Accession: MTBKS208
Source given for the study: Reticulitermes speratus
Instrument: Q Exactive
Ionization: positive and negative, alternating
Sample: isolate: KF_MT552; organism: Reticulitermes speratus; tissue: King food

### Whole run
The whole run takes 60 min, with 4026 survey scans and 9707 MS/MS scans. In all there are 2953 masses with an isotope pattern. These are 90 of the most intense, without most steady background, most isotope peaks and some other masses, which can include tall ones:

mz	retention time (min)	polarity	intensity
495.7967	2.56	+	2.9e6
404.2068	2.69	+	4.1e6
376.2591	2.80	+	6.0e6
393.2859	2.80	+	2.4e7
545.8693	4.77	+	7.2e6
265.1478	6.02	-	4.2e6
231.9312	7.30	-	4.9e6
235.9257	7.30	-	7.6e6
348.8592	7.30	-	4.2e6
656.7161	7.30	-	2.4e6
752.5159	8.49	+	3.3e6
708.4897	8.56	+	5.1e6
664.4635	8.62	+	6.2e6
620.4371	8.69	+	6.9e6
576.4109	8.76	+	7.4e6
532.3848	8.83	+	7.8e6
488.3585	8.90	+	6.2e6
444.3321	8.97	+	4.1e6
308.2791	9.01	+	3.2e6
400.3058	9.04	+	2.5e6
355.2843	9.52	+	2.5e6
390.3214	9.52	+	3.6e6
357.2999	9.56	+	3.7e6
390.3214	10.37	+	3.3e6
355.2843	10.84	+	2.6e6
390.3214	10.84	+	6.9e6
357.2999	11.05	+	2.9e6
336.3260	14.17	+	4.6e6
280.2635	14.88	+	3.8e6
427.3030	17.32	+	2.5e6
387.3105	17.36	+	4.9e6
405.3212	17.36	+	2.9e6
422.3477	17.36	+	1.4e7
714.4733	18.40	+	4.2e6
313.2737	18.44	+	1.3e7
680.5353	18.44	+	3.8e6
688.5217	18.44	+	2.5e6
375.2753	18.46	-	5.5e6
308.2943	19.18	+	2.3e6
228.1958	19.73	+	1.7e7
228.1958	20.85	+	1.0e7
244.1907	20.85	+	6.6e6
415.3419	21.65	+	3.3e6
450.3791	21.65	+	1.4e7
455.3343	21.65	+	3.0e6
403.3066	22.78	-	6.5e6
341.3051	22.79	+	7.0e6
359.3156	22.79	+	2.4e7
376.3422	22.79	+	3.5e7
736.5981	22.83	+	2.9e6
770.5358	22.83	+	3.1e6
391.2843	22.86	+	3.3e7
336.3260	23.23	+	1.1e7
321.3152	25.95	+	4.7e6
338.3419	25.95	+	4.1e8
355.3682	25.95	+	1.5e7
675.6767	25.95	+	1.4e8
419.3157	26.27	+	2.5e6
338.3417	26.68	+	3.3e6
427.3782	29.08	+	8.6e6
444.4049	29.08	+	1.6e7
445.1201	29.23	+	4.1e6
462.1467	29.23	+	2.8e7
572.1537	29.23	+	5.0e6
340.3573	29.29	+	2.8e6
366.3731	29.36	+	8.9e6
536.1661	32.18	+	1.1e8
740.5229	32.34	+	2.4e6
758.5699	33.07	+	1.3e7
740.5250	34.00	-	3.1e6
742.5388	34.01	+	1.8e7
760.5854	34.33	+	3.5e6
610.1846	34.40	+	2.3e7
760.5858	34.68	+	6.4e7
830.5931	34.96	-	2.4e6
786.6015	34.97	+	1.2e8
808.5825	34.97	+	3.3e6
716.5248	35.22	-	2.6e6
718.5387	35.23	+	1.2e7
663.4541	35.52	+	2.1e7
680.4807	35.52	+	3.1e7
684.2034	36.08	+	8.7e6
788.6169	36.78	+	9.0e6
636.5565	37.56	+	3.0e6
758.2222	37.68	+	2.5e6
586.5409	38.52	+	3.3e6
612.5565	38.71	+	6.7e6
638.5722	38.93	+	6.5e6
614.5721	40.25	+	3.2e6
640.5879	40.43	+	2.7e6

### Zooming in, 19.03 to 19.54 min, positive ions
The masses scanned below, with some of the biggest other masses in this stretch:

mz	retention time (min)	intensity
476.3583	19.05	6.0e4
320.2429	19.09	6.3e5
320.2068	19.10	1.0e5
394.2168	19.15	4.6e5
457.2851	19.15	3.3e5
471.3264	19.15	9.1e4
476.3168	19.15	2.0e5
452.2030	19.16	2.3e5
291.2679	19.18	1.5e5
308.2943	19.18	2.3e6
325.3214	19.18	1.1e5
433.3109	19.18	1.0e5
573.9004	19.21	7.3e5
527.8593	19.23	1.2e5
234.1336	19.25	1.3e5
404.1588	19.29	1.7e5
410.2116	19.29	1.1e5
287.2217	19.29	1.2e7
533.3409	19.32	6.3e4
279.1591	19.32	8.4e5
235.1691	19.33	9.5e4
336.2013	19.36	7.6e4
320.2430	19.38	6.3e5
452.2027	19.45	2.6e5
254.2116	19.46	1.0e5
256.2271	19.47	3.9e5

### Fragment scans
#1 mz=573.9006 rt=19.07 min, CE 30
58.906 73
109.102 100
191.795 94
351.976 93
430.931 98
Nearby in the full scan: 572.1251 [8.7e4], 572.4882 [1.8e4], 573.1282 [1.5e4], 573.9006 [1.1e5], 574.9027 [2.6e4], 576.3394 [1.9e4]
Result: Reads as inorganic or metal-containing ion.

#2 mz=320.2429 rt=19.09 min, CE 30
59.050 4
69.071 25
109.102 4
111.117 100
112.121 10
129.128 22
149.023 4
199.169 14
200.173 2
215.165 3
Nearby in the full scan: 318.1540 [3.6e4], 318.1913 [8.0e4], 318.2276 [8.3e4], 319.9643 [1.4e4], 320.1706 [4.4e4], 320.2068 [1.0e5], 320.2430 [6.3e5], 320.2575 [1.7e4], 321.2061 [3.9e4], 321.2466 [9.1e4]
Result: Ion C16H34NO5+, likely [M+NH4]+ of C16H30O5; structure open.
Annotated peaks: 69.071 C5H9+; 109.102 C8H13+; 111.117 C8H15+; 129.128 C8H17O+ (C8H17NO4 lost); 199.169 C12H23O2+ (C4H11NO3 lost)

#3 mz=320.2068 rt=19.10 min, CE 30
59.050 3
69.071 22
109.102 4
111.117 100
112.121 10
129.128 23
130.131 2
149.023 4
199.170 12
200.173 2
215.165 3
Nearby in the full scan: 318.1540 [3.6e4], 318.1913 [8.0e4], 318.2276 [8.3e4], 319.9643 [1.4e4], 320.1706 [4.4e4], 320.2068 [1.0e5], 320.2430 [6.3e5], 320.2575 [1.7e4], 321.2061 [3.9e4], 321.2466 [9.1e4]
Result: Ion C15H30NO6+, likely [M+NH4]+ of C15H26O6; structure open. The spectrum may be mixed.
Annotated peaks: 69.071 C5H9+; 111.117 C8H15+; 129.128 C8H17O+ (C7H13NO5 lost); 199.170 C12H23O2+ (C3H7NO4 lost)

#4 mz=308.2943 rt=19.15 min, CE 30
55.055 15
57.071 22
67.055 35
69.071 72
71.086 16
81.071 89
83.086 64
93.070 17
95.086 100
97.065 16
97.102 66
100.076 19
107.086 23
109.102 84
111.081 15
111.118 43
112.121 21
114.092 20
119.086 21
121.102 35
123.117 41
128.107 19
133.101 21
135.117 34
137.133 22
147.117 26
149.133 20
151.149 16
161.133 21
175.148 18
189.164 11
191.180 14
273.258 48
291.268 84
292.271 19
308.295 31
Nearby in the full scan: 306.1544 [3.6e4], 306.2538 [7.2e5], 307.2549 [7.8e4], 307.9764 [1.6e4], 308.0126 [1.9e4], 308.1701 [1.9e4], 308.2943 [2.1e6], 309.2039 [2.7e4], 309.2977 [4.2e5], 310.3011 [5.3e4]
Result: A weak lead: FA 20:2 amide, C20H37NO, [M+H]+.
Annotated peaks: 55.055 C4H7+; 57.071 C4H9+; 67.055 C5H7+; 69.071 C5H9+; 71.086 C5H11+; 81.071 C6H9+; 83.086 C6H11+; 93.070 C7H9+; 95.086 C7H11+; 97.065 C6H9O+; 97.102 C7H13+; 100.076 C5H10NO+; 107.086 C8H11+; 109.102 C8H13+ (C12H25NO lost); 111.081 C7H11O+ (C13H27N lost); 111.118 C8H15+ (C12H23NO lost); 114.092 C6H12NO+ (C14H26 lost); 119.086 C9H11+; 121.102 C9H13+ (C11H25NO lost); 123.117 C9H15+ (C11H23NO lost); 128.107 C7H14NO+ (C13H24 lost); 133.101 C10H13+; 135.117 C10H15+ (C10H23NO lost); 137.133 C10H17+ (C10H21NO lost); 147.117 C11H15+; 149.133 C11H17+ (C9H21NO lost); 151.149 C11H19+ (C9H19NO lost); 161.133 C12H17+; 191.180 C14H23+ (C6H15NO lost); 273.258 C20H33+ (H2O + NH3 lost); 291.268 C20H35O+ (NH3 lost); 308.295 precursor

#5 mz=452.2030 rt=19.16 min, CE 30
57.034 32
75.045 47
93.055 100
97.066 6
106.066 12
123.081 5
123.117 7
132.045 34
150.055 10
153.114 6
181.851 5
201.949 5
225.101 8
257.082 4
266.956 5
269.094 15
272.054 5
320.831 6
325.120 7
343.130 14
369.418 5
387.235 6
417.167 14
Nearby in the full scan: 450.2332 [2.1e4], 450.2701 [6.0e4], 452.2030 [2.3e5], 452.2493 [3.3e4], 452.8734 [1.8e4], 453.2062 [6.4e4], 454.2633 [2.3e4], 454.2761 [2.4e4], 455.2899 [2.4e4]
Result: Ion C21H30N3O8+, likely [M+NH4]+ of C21H26N2O8; structure open.
Annotated peaks: 57.034 C3H5O+; 75.045 C3H7O2+; 93.055 C3H9O3+; 97.066 C6H9O+; 106.066 C7H8N+; 123.081 C8H11O+; 123.117 C9H15+; 132.045 C8H6NO+; 150.055 C8H8NO2+; 257.082 C15H13O4+ (C6H17N3O4 lost); 325.120 C18H17N2O4+; 343.130 C18H19N2O5+; 417.167 C21H25N2O7+ (H2O + NH3 lost)
Structure candidates for C21H26N2O8 [M+NH4]+, most likely first: O=C(Nc1ccc(Cc2ccc(NC(=O)OCC(O)CO)cc2)cc1)OCC(O)CO (in silico) (21%); O=C(Nc1ccc(Cc2ccc(NC(=O)OC(CO)CO)cc2)cc1)OC(CO)CO (6%); something else (73%)

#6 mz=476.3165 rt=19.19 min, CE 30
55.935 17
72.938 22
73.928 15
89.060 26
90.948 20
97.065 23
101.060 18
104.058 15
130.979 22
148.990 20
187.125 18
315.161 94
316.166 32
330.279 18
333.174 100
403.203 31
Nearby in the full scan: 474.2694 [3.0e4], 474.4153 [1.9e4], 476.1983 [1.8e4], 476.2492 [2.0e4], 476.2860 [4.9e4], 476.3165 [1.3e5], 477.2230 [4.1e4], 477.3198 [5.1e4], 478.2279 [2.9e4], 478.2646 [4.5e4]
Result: Unknown.

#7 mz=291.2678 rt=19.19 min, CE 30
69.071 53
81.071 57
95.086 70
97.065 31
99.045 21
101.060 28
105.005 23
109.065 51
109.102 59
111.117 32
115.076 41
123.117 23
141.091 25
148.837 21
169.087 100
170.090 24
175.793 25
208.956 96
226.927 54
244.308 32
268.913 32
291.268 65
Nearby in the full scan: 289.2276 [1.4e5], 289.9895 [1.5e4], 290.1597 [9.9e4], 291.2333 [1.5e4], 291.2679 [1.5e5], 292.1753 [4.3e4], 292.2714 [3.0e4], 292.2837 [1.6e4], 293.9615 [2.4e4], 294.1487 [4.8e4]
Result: Comes out with scan 4, and the two masses fit one molecule, C20H37NO, as [M+H]+ there and [M+H-NH3]+ here. Without that clue: No confident match or formula.

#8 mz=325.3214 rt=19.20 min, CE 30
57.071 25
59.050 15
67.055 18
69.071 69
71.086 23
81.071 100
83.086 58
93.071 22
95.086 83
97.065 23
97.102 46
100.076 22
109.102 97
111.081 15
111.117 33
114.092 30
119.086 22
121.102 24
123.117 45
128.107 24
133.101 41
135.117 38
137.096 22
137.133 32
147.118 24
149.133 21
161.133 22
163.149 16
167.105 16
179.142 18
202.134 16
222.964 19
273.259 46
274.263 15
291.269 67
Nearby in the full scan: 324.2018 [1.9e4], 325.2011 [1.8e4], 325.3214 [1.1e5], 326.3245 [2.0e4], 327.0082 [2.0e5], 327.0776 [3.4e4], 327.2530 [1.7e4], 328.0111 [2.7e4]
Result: Elutes with scan 4, and together they fit one molecule, C20H37NO, as [M+H]+ there and [M+NH4]+ here. The ion is then C20H41N2O+.
Annotated peaks: 57.071 C4H9+; 59.050 C3H7O+; 67.055 C5H7+; 69.071 C5H9+; 71.086 C5H11+; 81.071 C6H9+; 83.086 C6H11+; 93.071 C7H9+; 95.086 C7H11+; 97.065 C6H9O+; 97.102 C7H13+; 100.076 C5H10NO+; 109.102 C8H13+; 111.081 C7H11O+; 111.117 C8H15+; 114.092 C6H12NO+; 119.086 C9H11+; 121.102 C9H13+; 123.117 C9H15+; 128.107 C7H14NO+ (C13H27N lost); 133.101 C10H13+; 135.117 C10H15+; 137.096 C9H13O+; 137.133 C10H17+ (C10H24N2O lost); 147.118 C11H15+; 149.133 C11H17+; 161.133 C12H17+; 163.149 C12H19+

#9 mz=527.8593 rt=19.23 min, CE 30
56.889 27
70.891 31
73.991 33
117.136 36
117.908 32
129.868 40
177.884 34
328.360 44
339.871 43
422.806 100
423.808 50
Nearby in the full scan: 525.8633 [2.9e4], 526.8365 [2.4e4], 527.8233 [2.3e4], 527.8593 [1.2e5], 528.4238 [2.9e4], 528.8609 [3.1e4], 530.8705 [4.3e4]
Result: Reads as inorganic or metal-containing ion.

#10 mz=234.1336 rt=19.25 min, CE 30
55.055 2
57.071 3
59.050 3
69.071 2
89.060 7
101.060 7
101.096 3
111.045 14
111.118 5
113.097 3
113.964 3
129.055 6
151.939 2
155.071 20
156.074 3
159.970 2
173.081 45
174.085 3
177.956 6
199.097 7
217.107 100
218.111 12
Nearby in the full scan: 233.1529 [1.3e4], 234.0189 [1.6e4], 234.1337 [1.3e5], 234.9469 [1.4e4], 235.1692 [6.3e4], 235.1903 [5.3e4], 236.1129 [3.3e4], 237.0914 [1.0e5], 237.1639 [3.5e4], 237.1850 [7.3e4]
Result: The ion is C10H20NO5+.
Annotated peaks: 89.060 C4H9O2+ (C6H11NO3 lost); 101.060 C5H9O2+ (C5H11NO3 lost); 111.045 C6H7O2+; 111.118 C8H15+ (C2H5NO5 lost); 129.055 C6H9O3+ (C4H11NO2 lost); 155.071 C8H11O3+; 173.081 C8H13O4+ (C2H7NO lost); 199.097 C10H15O4+ (H2O + NH3 lost); 217.107 C10H17O5+ (NH3 lost)

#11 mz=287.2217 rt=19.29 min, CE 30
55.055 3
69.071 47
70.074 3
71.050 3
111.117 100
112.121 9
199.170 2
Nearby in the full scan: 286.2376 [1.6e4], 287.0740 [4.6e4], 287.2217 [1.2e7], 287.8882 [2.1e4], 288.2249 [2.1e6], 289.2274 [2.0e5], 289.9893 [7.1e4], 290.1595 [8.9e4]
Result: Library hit: 2,2,4-Trimethyl-1,3-pentadienol diisobutyrate; C16H30O4; [M+H]+; CC(C)C(=O)OCC(C)(C)C(OC(=O)C(C)C)C(C)C.
Annotated peaks: 55.055 C4H7+; 69.071 C5H9+; 71.050 C4H7O+ from *C(=O)C(C)C; 111.117 C8H15+ (C8H16O4 lost)

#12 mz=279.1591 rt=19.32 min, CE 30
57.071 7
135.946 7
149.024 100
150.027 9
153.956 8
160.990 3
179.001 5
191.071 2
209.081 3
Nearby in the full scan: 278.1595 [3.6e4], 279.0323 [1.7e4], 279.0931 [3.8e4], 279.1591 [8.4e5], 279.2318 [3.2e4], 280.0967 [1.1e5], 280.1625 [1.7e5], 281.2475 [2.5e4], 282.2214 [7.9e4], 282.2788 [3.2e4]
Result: Ion C16H23O4+, likely [M+H]+ of C16H22O4; structure open. Likely class: Benzene and substituted derivatives.
Annotated peaks: 57.071 C4H9+; 149.024 C8H5O3+ (C8H18O lost)

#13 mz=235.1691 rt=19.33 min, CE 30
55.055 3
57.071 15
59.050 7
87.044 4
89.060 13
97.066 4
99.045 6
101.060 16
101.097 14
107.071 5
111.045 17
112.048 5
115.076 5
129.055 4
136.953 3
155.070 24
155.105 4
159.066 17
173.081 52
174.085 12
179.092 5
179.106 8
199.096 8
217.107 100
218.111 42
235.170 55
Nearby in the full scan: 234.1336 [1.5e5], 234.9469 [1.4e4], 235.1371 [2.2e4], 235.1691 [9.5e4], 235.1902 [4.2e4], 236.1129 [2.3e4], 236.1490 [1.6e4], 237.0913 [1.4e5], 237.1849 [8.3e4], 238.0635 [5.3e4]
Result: Best ion formula, uncertain: C15H23O2+. The call may need more than this one scan. Some main peaks are unassigned, so the spectrum may be mixed.

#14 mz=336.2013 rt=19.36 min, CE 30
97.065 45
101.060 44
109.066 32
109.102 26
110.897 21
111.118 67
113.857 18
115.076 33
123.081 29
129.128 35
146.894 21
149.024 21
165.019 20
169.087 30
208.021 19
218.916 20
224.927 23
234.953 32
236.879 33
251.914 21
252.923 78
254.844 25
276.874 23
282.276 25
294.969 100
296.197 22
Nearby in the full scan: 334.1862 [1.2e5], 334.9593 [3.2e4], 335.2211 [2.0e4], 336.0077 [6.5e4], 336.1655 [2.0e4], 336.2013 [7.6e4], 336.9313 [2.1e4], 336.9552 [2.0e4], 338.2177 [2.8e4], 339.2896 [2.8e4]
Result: Best ion formula, uncertain: C15H30NO7+. Another ion of the same compound would help confirm this. Some main peaks are unassigned, so the spectrum may be mixed. The spectrum may be mixed.

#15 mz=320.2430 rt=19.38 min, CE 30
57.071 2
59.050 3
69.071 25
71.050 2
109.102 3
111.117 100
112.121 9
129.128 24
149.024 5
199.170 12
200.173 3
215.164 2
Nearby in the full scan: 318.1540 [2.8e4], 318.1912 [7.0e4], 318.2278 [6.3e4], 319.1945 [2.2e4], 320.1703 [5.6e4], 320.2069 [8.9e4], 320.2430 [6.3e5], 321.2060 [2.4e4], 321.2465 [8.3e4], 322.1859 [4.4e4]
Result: Ion C16H34NO5+, likely [M+NH4]+ of C16H30O5; structure open.
Annotated peaks: 69.071 C5H9+; 111.117 C8H15+; 129.128 C8H17O+ (C8H17NO4 lost); 199.170 C12H23O2+ (C4H11NO3 lost)

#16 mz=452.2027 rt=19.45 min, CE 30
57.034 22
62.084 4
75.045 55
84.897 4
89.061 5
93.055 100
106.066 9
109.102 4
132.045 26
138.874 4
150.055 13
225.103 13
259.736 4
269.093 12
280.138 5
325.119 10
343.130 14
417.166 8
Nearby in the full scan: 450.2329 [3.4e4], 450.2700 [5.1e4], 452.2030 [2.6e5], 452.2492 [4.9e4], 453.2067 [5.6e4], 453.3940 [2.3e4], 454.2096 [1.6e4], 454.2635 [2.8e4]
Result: Ion C21H30N3O8+, likely [M+NH4]+ of C21H26N2O8; structure open. Likely class: Benzene and substituted derivatives.
Annotated peaks: 57.034 C3H5O+; 75.045 C3H7O2+; 89.061 C4H9O2+; 93.055 C3H9O3+; 106.066 C7H8N+; 132.045 C8H6NO+; 150.055 C8H8NO2+; 225.103 C14H13N2O+; 325.119 C18H17N2O4+; 343.130 C18H19N2O5+; 417.166 C21H25N2O7+ (H2O + NH3 lost)
Structure candidates for C21H26N2O8 [M+NH4]+, most likely first: O=C(Nc1ccc(Cc2ccc(NC(=O)OCC(O)CO)cc2)cc1)OCC(O)CO (in silico) (21%); O=C(Nc1ccc(Cc2ccc(NC(=O)OC(CO)CO)cc2)cc1)OC(CO)CO (6%); something else (73%)

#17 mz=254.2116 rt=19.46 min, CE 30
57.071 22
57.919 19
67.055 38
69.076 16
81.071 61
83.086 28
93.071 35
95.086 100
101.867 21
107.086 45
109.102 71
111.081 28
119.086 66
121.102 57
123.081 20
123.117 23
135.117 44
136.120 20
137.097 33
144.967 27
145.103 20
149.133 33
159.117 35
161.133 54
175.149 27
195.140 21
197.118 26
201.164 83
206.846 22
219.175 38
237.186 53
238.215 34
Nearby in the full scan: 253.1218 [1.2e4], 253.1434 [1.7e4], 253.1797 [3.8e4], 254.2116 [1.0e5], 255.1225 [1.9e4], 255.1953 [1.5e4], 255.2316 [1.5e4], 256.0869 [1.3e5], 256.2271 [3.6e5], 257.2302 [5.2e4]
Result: Ion C15H28NO2+, likely [M+NH4]+ of C15H24O2; structure open.
Annotated peaks: 57.071 C4H9+ (C11H19NO2 lost); 67.055 C5H7+ (C10H21NO2 lost); 81.071 C6H9+ (C9H19NO2 lost); 83.086 C6H11+ (C9H17NO2 lost); 93.071 C7H9+ (C8H19NO2 lost); 95.086 C7H11+ (C8H17NO2 lost); 107.086 C8H11+ (C7H17NO2 lost); 109.102 C8H13+ (C7H15NO2 lost); 111.081 C7H11O+ (C8H17NO lost); 119.086 C9H11+; 121.102 C9H13+ (C6H15NO2 lost); 123.081 C8H11O+ (C7H17NO lost); 123.117 C9H15+ (C6H13NO2 lost); 135.117 C10H15+ (C5H13NO2 lost); 137.097 C9H13O+ (C6H15NO lost); 149.133 C11H17+ (C4H11NO2 lost); 159.117 C12H15+; 161.133 C12H17+; 175.149 C13H19+; 201.164 C15H21+ (2 H2O + NH3 lost); 219.175 C15H23O+ (H2O + NH3 lost); 237.186 C15H25O2+ (NH3 lost)

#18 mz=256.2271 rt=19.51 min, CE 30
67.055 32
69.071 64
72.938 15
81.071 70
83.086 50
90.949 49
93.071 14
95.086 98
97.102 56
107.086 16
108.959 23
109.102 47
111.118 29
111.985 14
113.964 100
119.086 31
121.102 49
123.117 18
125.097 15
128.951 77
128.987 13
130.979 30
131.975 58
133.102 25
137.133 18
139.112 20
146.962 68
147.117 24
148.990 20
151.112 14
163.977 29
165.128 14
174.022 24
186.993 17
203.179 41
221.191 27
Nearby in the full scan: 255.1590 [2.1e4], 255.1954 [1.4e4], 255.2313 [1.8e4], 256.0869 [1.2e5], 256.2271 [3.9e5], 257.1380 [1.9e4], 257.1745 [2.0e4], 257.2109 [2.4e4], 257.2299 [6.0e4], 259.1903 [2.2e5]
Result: Ion C15H30NO2+, likely [M+NH4]+ of C15H26O2; structure open.
Annotated peaks: 67.055 C5H7+ (C10H23NO2 lost); 69.071 C5H9+ (C10H21NO2 lost); 81.071 C6H9+ (C9H21NO2 lost); 83.086 C6H11+ (C9H19NO2 lost); 93.071 C7H9+; 95.086 C7H11+ (C8H19NO2 lost); 97.102 C7H13+ (C8H17NO2 lost); 107.086 C8H11+; 109.102 C8H13+ (C7H17NO2 lost); 111.118 C8H15+ (C7H15NO2 lost); 119.086 C9H11+; 121.102 C9H13+; 123.117 C9H15+ (C6H15NO2 lost); 125.097 C8H13O+ (C7H17NO lost); 133.102 C10H13+; 137.133 C10H17+ (C5H13NO2 lost); 139.112 C9H15O+ (C6H15NO lost); 203.179 C15H23+ (2 H2O + NH3 lost); 221.191 C15H25O+ (H2O + NH3 lost)

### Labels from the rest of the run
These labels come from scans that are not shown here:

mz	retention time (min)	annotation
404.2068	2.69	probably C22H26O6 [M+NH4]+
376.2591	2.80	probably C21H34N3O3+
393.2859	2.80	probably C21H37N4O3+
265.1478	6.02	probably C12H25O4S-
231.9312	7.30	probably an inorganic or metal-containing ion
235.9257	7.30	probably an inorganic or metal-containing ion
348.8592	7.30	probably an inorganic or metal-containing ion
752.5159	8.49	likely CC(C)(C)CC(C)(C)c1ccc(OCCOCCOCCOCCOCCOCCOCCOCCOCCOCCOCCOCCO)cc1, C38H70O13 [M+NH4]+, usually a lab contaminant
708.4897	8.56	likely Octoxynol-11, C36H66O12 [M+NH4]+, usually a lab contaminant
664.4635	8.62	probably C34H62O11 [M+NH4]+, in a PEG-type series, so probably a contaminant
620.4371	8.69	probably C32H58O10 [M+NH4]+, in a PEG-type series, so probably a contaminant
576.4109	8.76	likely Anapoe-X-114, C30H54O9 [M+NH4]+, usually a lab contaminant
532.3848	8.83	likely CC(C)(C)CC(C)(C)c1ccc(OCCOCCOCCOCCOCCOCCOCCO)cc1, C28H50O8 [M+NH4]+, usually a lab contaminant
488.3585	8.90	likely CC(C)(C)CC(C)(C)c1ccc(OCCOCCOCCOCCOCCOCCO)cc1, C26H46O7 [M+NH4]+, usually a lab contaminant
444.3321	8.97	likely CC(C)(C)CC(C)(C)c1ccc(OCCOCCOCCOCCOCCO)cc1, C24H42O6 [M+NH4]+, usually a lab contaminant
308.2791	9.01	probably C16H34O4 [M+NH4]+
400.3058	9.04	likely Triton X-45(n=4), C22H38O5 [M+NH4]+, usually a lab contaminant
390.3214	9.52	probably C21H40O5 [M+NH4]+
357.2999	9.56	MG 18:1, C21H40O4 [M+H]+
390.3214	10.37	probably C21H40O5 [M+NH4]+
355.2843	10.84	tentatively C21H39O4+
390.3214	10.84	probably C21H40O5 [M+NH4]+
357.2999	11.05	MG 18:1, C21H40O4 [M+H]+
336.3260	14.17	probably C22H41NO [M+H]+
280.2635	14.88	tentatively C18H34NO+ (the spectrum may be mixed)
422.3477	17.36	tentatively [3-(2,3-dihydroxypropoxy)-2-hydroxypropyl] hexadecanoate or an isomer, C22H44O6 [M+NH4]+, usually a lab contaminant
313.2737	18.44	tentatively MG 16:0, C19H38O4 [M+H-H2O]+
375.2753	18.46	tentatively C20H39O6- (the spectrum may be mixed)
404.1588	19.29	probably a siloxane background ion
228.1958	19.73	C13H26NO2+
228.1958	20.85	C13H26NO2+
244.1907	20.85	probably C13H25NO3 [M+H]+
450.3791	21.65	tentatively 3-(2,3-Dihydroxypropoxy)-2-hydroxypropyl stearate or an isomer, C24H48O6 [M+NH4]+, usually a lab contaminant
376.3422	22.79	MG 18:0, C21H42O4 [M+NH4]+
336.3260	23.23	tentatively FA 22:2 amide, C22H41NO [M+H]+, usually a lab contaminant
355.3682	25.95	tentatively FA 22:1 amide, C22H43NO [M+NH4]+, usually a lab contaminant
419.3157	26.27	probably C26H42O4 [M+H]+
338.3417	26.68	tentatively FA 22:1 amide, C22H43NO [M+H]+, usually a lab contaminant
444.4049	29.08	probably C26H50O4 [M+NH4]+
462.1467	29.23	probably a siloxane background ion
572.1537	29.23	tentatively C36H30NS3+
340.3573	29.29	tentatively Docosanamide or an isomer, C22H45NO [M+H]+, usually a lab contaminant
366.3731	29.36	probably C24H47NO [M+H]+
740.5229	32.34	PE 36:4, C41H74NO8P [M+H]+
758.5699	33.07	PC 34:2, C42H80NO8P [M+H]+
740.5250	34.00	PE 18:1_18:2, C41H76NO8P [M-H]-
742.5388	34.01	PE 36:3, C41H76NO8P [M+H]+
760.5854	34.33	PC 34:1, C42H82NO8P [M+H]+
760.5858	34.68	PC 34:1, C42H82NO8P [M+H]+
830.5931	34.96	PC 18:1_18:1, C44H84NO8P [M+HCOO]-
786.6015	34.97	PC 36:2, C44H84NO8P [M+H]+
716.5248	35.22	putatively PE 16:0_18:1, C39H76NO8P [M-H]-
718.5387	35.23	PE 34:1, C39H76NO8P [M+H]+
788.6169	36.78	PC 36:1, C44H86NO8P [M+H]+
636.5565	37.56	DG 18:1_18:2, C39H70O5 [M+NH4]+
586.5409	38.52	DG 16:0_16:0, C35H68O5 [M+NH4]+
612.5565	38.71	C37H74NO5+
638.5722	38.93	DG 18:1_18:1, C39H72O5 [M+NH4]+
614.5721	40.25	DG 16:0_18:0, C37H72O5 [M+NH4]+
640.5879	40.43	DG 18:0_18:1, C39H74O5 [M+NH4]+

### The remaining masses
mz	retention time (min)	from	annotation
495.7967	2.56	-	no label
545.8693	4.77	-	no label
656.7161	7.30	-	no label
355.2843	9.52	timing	probably [M+H-H2O]+ of the molecule that gives 390.3214 (C21H40O5)
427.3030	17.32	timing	probably [M+Na]+ of the molecule that gives 422.3477 (C22H44O6), usually a lab contaminant
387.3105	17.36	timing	probably [M+H-H2O]+ of the molecule that gives 422.3477 (C22H44O6), usually a lab contaminant
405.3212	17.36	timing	probably [M+H]+ of the molecule that gives 422.3477 (C22H44O6), usually a lab contaminant
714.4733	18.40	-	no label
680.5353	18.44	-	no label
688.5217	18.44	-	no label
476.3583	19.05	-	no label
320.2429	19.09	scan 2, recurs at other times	probably C16H30O5 [M+NH4]+ (perhaps background, or a peak's tail)
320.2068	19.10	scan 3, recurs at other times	probably C15H26O6 [M+NH4]+ (the spectrum may be mixed) (perhaps background, or a peak's tail)
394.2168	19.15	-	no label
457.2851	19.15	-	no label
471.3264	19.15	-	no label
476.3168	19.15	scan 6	no label
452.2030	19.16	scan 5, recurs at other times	probably C21H26N2O8 [M+NH4]+ (perhaps background, or a peak's tail)
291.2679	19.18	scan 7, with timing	probably [M+H-NH3]+ of the molecule that gives 308.2943 (tentatively FA 20:2 amide)
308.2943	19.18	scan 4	tentatively FA 20:2 amide, C20H37NO [M+H]+
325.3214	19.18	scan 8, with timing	probably [M+NH4]+ of the molecule that gives 308.2943 (tentatively FA 20:2 amide)
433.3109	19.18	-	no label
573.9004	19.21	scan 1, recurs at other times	probably an inorganic or metal-containing ion (perhaps background, or a peak's tail)
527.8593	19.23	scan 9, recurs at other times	probably an inorganic or metal-containing ion (perhaps background, or a peak's tail)
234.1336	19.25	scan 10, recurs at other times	C10H20NO5+ (perhaps background, or a peak's tail)
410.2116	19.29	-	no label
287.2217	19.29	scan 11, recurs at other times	putatively 2,2,4-Trimethyl-1,3-pentadienol diisobutyrate, C16H30O4 [M+H]+, usually a lab contaminant (perhaps background, or a peak's tail)
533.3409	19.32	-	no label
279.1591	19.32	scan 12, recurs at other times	probably C16H22O4 [M+H]+ (perhaps background, or a peak's tail)
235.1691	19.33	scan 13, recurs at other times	tentatively C15H23O2+ (the spectrum may be mixed) (perhaps background, or a peak's tail)
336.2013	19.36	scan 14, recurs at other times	tentatively C15H30NO7+ (the spectrum may be mixed) (perhaps background, or a peak's tail)
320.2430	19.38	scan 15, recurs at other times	probably C16H30O5 [M+NH4]+ (perhaps background, or a peak's tail)
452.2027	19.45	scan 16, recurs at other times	probably C21H26N2O8 [M+NH4]+ (perhaps background, or a peak's tail)
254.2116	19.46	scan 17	probably C15H24O2 [M+NH4]+
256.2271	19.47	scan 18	probably C15H26O2 [M+NH4]+
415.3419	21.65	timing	probably [M+H-H2O]+ of the molecule that gives 450.3791 (C24H48O6), usually a lab contaminant
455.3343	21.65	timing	probably [M+Na]+ of the molecule that gives 450.3791 (C24H48O6), usually a lab contaminant
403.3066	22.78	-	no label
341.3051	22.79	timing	probably [M+H-H2O]+ of the molecule that gives 376.3422 (MG 18:0)
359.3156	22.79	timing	probably [M+H]+ of the molecule that gives 376.3422 (MG 18:0)
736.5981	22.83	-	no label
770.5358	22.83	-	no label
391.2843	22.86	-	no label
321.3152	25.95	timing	probably [M+H-NH3]+ of the molecule that gives 355.3682 (tentatively FA 22:1 amide), usually a lab contaminant
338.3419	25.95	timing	probably [M+H]+ of the molecule that gives 355.3682 (tentatively FA 22:1 amide), usually a lab contaminant
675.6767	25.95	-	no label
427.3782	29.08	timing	probably [M+H]+ of the molecule that gives 444.4049 (C26H50O4)
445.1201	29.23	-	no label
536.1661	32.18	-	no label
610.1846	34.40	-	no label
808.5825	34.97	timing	probably [M+Na]+ of the molecule that gives 786.6015 (PC 36:2)
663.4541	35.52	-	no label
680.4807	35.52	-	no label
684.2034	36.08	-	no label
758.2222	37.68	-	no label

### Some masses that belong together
- At 9.52 min, 2 masses probably come from one molecule, C21H40O5: 390.3214 [M+NH4]+ and 355.2843 [M+H-H2O]+.
- At 17.36 min, 4 masses probably come from one molecule, tentatively [3-(2,3-dihydroxypropoxy)-2-hydroxypropyl] hexadecanoate or an isomer (C22H44O6), usually a lab contaminant: 422.3477 [M+NH4]+, 405.3212 [M+H]+, 427.3030 [M+Na]+ and 387.3105 [M+H-H2O]+.
- At 19.18 min, 3 masses probably come from one molecule, tentatively FA 20:2 amide (C20H37NO): 308.2943 [M+H]+, 325.3214 [M+NH4]+ and 291.2679 [M+H-NH3]+.
- At 21.65 min, 3 masses probably come from one molecule, tentatively 3-(2,3-Dihydroxypropoxy)-2-hydroxypropyl stearate or an isomer (C24H48O6), usually a lab contaminant: 450.3791 [M+NH4]+, 455.3343 [M+Na]+ and 415.3419 [M+H-H2O]+.
- At 22.79 min, 3 masses probably come from one molecule, MG 18:0 (C21H42O4): 376.3422 [M+NH4]+, 359.3156 [M+H]+ and 341.3051 [M+H-H2O]+.
- At 25.95 min, 3 masses probably come from one molecule, tentatively FA 22:1 amide (C22H43NO), usually a lab contaminant: 355.3682 [M+NH4]+, 338.3419 [M+H]+ and 321.3152 [M+H-NH3]+.
- At 29.08 min, 2 masses probably come from one molecule, C26H50O4: 444.4049 [M+NH4]+ and 427.3782 [M+H]+.
- At 34.97 min, 2 masses probably come from one molecule, PC 36:2 (C44H84NO8P): 786.6015 [M+H]+ and 808.5825 [M+Na]+.